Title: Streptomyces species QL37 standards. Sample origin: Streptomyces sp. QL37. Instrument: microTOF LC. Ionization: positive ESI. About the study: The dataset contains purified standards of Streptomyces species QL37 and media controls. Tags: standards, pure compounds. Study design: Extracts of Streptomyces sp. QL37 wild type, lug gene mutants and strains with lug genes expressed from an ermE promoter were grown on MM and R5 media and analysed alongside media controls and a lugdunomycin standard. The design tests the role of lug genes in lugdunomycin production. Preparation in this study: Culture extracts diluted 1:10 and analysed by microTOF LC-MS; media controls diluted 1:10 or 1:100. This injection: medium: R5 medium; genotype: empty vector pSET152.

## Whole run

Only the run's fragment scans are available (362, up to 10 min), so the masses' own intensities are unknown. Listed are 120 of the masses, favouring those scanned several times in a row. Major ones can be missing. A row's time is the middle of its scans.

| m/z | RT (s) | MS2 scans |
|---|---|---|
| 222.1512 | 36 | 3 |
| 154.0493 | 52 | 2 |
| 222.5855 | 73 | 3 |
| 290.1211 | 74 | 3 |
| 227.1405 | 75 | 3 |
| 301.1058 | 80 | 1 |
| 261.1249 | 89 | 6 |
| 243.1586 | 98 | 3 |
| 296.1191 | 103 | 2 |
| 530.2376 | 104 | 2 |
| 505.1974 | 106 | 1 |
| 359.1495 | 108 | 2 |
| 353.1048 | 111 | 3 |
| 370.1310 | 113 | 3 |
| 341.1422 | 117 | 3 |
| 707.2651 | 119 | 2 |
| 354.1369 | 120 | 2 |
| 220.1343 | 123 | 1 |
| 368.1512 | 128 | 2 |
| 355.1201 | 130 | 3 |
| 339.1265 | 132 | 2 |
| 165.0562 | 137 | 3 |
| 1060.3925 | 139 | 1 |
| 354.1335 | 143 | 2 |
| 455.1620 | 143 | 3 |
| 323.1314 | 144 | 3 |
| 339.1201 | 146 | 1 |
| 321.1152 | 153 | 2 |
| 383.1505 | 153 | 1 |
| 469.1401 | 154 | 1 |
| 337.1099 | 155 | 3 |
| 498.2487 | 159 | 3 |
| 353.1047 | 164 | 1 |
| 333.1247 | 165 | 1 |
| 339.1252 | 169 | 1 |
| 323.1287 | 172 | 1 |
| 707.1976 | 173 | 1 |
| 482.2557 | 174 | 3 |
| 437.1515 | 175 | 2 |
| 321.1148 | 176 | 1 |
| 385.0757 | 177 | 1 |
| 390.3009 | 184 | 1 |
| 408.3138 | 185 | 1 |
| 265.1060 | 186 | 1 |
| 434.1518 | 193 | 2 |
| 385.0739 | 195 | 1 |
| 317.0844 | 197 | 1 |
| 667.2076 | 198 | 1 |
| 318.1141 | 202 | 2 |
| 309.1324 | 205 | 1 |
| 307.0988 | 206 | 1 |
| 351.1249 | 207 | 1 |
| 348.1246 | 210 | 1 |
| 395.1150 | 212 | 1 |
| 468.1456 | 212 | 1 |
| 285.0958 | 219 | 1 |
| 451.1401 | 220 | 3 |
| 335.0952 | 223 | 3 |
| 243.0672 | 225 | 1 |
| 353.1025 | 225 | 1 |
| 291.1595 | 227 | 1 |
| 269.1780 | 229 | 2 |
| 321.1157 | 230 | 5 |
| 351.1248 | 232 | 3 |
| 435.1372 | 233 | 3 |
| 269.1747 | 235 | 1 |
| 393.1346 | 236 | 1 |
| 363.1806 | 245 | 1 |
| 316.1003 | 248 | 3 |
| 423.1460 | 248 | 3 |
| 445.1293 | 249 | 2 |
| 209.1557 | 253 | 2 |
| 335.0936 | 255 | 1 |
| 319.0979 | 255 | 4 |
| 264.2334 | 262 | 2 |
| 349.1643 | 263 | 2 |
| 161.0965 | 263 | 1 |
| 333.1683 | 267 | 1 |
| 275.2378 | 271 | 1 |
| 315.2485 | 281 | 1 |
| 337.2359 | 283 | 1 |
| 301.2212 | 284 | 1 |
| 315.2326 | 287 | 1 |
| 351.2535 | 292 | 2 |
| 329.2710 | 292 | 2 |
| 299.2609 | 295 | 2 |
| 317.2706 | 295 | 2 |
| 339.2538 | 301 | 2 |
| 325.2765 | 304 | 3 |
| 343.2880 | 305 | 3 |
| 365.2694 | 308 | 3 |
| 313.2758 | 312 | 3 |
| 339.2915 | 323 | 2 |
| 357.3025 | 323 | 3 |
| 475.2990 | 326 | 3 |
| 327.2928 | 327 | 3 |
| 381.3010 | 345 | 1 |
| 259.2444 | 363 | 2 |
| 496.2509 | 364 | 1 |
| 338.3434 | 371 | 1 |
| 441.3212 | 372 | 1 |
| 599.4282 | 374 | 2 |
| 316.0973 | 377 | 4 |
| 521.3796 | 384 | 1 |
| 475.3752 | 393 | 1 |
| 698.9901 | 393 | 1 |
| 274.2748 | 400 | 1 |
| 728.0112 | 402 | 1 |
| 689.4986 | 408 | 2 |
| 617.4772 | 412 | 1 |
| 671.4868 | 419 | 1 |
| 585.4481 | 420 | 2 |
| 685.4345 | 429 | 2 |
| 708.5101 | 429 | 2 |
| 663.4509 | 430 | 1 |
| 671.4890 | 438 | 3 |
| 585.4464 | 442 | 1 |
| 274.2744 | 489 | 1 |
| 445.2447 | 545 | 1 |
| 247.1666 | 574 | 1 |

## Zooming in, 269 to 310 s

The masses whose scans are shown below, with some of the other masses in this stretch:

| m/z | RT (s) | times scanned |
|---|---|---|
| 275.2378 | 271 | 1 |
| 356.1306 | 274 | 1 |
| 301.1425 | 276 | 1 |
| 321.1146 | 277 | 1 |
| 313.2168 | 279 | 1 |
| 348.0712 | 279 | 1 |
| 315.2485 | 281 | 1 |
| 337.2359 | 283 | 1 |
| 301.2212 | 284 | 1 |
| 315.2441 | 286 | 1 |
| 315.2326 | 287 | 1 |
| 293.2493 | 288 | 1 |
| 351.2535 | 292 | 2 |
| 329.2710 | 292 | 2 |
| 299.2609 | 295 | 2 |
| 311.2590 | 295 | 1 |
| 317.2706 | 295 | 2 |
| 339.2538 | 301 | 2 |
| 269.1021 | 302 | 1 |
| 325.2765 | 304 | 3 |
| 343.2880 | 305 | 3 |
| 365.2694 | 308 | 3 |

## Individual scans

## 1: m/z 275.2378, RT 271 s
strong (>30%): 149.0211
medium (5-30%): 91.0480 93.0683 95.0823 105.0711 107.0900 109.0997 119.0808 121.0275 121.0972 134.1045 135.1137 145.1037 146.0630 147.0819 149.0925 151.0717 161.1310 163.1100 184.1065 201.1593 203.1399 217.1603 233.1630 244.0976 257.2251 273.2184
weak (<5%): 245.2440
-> Best ion formula, uncertain: C19H31O+. Some main peaks are unassigned, so the spectrum may be mixed.

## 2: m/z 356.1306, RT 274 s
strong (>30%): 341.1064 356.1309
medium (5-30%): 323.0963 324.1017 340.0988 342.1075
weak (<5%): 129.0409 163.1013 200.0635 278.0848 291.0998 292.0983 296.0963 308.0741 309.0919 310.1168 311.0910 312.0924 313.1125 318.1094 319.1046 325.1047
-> Best ion formula, uncertain: C23H18NO3+.
Annotated peaks:
291.0998 C19H15O3+ (loss of C4H3N)
292.0983 C18H14NO3+ (loss of C5H4)
309.0919 C22H13O2+ (loss of CH5NO)
318.1094 C20H16NO3+ (loss of C3H2)
324.1017 C22H14NO2+ (loss of CH4O)
340.0988 C22H14NO3+ (loss of CH4)
356.1309 C23H18NO3+ (precursor)

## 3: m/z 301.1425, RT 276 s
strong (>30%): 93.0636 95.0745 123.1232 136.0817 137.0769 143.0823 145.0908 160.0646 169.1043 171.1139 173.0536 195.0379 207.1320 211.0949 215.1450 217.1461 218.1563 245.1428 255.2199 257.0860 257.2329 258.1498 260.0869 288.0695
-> Composition C16H22NaO4+; not identified further. Another ion of the same compound would help confirm this.

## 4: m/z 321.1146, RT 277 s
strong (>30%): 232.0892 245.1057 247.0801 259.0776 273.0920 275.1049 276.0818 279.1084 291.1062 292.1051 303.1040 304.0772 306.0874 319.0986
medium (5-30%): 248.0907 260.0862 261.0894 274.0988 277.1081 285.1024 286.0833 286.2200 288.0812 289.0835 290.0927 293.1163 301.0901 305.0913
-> Best ion formula, uncertain: C20H17O4+.

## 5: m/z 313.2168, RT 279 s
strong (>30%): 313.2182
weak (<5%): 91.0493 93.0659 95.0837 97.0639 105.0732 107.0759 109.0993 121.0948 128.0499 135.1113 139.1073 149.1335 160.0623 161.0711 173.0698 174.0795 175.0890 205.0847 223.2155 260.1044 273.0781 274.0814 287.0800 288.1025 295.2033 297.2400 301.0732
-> Losses from the precursor: H2O to 295.2033. Small ions: 149.1335 C11H17+, 135.1113 C5H15N2O2+.

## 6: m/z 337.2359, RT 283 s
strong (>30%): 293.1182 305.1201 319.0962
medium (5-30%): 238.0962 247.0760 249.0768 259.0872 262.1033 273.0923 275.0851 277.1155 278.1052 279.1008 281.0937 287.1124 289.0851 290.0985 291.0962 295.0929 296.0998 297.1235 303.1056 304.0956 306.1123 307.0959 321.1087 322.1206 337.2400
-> Best ion formula, uncertain: C18H34NaO4+. Another ion of the same compound would help confirm this. Some main peaks are unassigned, so the spectrum may be mixed.

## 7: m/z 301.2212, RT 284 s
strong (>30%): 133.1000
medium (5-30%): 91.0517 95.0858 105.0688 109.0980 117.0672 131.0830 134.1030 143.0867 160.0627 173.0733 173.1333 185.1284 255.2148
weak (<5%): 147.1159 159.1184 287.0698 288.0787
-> Tentative formulas, best first: C17H33O2S+ 0.21; C20H29O2+ 0.19.

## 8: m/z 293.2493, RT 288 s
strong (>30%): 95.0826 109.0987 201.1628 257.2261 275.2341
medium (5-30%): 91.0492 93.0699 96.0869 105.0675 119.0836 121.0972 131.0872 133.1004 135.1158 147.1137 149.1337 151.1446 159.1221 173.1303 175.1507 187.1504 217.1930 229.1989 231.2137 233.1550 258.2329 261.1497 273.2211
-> Losses from the precursor: 2 H2O to 257.2261. Small ions: 149.1337 C11H17+.

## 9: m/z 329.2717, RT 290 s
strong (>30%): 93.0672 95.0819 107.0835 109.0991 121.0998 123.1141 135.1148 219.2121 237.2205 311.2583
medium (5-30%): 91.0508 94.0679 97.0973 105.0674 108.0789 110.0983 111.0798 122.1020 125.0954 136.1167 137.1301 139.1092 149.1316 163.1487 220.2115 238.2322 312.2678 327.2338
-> Composition C19H37O4+; not identified further. A better scan would help confirm this. Some main peaks are unassigned, so the spectrum may be mixed.

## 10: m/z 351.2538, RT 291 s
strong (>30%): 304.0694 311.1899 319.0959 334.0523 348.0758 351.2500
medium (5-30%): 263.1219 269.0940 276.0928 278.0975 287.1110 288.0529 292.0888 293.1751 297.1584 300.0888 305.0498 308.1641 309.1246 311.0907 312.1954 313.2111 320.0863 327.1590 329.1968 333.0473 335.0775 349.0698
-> Composition C19H36NaO4+; not identified further. Another ion of the same compound would help confirm this. Some main peaks are unassigned, so the spectrum may be mixed.

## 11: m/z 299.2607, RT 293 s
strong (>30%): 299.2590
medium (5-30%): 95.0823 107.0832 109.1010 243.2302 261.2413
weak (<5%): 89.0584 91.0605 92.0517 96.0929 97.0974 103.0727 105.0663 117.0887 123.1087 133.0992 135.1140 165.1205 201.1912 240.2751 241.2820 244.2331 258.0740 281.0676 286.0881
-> C18H35O3+; most likely C18H34O3 as [M+H]+. No structure assigned.
Annotated peaks:
109.1010 C8H13+
243.2302 C15H31O2+ (loss of C3H4O)
261.2413 C15H33O3+ (loss of C3H2)
299.2590 C18H35O3+ (precursor)

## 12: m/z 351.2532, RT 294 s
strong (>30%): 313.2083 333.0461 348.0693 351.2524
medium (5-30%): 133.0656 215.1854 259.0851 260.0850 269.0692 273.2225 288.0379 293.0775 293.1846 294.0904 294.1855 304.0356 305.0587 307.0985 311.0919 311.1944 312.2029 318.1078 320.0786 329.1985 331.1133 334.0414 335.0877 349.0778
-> Composition C19H36NaO4+; not identified further. Another ion of the same compound would help confirm this. Some main peaks are unassigned, so the spectrum may be mixed.

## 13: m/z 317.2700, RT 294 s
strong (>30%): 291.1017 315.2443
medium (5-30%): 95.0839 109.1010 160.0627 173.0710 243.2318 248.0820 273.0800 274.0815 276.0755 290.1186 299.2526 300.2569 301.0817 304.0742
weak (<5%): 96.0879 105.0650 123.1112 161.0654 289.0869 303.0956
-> Composition C18H37O4+; not identified further. A better scan would help confirm this. Some main peaks are unassigned, so the spectrum may be mixed.

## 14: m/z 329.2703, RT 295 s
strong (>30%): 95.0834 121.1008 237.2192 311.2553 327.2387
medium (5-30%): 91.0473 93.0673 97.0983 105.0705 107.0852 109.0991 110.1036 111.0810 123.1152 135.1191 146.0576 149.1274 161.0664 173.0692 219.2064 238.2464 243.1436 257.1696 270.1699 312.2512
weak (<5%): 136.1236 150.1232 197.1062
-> Composition C19H37O4+; not identified further. Some main peaks are unassigned, so the spectrum may be mixed.

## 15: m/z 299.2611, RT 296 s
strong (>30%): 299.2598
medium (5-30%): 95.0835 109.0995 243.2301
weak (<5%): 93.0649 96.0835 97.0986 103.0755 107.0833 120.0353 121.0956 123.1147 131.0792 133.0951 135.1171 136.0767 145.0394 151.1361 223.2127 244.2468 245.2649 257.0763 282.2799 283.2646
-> Composition C18H35O3+; not identified further. A better scan would help confirm this.

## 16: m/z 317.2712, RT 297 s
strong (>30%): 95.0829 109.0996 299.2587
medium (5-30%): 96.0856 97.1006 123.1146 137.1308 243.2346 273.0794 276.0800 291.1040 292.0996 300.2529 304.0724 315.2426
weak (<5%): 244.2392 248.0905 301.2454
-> Composition C18H37O4+; not identified further.

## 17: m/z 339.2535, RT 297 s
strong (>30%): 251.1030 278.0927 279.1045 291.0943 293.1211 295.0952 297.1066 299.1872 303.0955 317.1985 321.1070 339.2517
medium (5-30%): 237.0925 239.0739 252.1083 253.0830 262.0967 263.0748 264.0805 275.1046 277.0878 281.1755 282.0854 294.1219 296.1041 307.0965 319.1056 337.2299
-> Composition C18H36NaO4+; not identified further. Another ion of the same compound would help confirm this. Some main peaks are unassigned, so the spectrum may be mixed.

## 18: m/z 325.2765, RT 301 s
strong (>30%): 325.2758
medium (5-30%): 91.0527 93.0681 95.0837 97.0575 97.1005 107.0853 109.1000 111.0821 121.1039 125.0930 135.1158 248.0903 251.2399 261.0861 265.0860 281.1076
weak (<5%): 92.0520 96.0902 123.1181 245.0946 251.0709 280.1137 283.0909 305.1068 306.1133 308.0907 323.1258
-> Best ion formula, uncertain: C20H37O3+. A better scan would help confirm this.
Annotated peaks:
91.0527 C7H7+
93.0681 C7H9+
95.0837 C7H11+
97.1005 C7H13+
107.0853 C8H11+
109.1000 C8H13+
111.0821 C7H11O+
123.1181 C9H15+
135.1158 C10H15+
251.2399 C17H31O+ (loss of C3H6O2)
325.2758 C20H37O3+ (precursor)

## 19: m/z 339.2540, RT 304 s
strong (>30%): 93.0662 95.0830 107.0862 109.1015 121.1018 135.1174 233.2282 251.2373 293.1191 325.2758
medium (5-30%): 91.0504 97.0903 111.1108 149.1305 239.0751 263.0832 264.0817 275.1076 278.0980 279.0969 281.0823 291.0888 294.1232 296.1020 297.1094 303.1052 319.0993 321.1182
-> Best ion formula, uncertain: C18H36NaO4+. Another ion of the same compound would help confirm this.
Annotated peaks:
107.0862 C8H11+
109.1015 C8H13+
121.1018 C9H13+
135.1174 C10H15+
233.2282 C17H29+

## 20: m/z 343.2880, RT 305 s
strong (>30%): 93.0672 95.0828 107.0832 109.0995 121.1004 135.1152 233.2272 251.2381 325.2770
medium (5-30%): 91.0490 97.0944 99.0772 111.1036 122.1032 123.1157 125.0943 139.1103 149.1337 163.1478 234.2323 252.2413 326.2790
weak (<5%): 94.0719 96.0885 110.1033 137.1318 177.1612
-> [M+H]+ of MG 17:1, C20H38O4.
Annotated peaks:
109.0995 C8H13+
121.1004 C9H13+
123.1157 C9H15+
125.0943 C8H13O+
135.1152 C10H15+
137.1318 C10H17+
139.1103 C9H15O+
149.1337 C11H17+
163.1478 C12H19+
233.2272 C17H29+
251.2381 C17H31O+ (loss of C3H8O3)
325.2770 C20H37O3+ (loss of H2O)

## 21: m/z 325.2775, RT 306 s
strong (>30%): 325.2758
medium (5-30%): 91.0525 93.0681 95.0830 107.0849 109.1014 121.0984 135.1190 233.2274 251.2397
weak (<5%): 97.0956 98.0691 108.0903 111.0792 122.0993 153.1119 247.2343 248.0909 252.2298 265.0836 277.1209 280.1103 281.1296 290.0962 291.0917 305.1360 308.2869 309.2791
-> Comes out with scan 20, and the two masses fit one molecule, C20H38O4, as [M+H]+ there and [M+H-H2O]+ here. So this ion is probably C20H37O3+.

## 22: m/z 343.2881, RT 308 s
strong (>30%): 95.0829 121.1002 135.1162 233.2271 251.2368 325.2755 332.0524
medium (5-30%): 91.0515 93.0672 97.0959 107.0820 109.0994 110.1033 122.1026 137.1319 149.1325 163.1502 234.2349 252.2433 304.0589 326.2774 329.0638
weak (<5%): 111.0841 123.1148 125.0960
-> C20H39O4+; most likely C20H38O4 as [M+H]+. No structure assigned. Class: Glycerolipids.
Annotated peaks:
109.0994 C8H13+
121.1002 C9H13+
125.0960 C8H13O+
135.1162 C10H15+
137.1319 C10H17+
149.1325 C11H17+
233.2271 C17H29+
251.2368 C17H31O+ (loss of C3H8O3)
325.2755 C20H37O3+ (loss of H2O)

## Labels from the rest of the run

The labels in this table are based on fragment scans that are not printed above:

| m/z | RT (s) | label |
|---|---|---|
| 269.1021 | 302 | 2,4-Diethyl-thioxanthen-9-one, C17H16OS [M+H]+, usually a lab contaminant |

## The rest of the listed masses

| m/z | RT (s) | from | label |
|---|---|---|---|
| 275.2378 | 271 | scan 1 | tentatively C19H31O+ (the spectrum may be mixed) |
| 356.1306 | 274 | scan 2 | tentatively C23H18NO3+ |
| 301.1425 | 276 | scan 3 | probably C16H22NaO4+ |
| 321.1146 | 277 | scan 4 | tentatively C20H17O4+ |
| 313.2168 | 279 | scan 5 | unknown |
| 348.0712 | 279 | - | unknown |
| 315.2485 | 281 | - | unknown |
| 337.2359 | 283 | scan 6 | tentatively C18H34NaO4+ (the spectrum may be mixed) |
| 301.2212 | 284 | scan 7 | unknown |
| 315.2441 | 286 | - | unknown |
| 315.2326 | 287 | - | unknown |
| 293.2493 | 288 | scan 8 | unknown |
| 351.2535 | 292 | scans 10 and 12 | probably C19H36NaO4+ (the spectrum may be mixed) |
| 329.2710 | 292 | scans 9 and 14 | probably C19H37O4+ (the spectrum may be mixed) |
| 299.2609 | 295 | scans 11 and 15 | probably C18H34O3 [M+H]+ |
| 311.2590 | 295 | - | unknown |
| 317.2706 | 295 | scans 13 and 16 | probably C18H37O4+ (the spectrum may be mixed) |
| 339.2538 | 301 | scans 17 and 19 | probably C18H36NaO4+ (the spectrum may be mixed) |
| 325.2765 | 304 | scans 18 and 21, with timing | probably [M+H-H2O]+ of the molecule that gives 343.2880 (MG 17:1) |
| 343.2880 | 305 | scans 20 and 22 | MG 17:1, C20H38O4 [M+H]+ |
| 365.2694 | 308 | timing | probably [M+Na]+ of the molecule that gives 343.2880 (MG 17:1) |

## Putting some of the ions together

- At 305 s, 3 masses probably come from one molecule, MG 17:1 (C20H38O4): 343.2880 [M+H]+, 365.2694 [M+Na]+ and 325.2765 [M+H-H2O]+.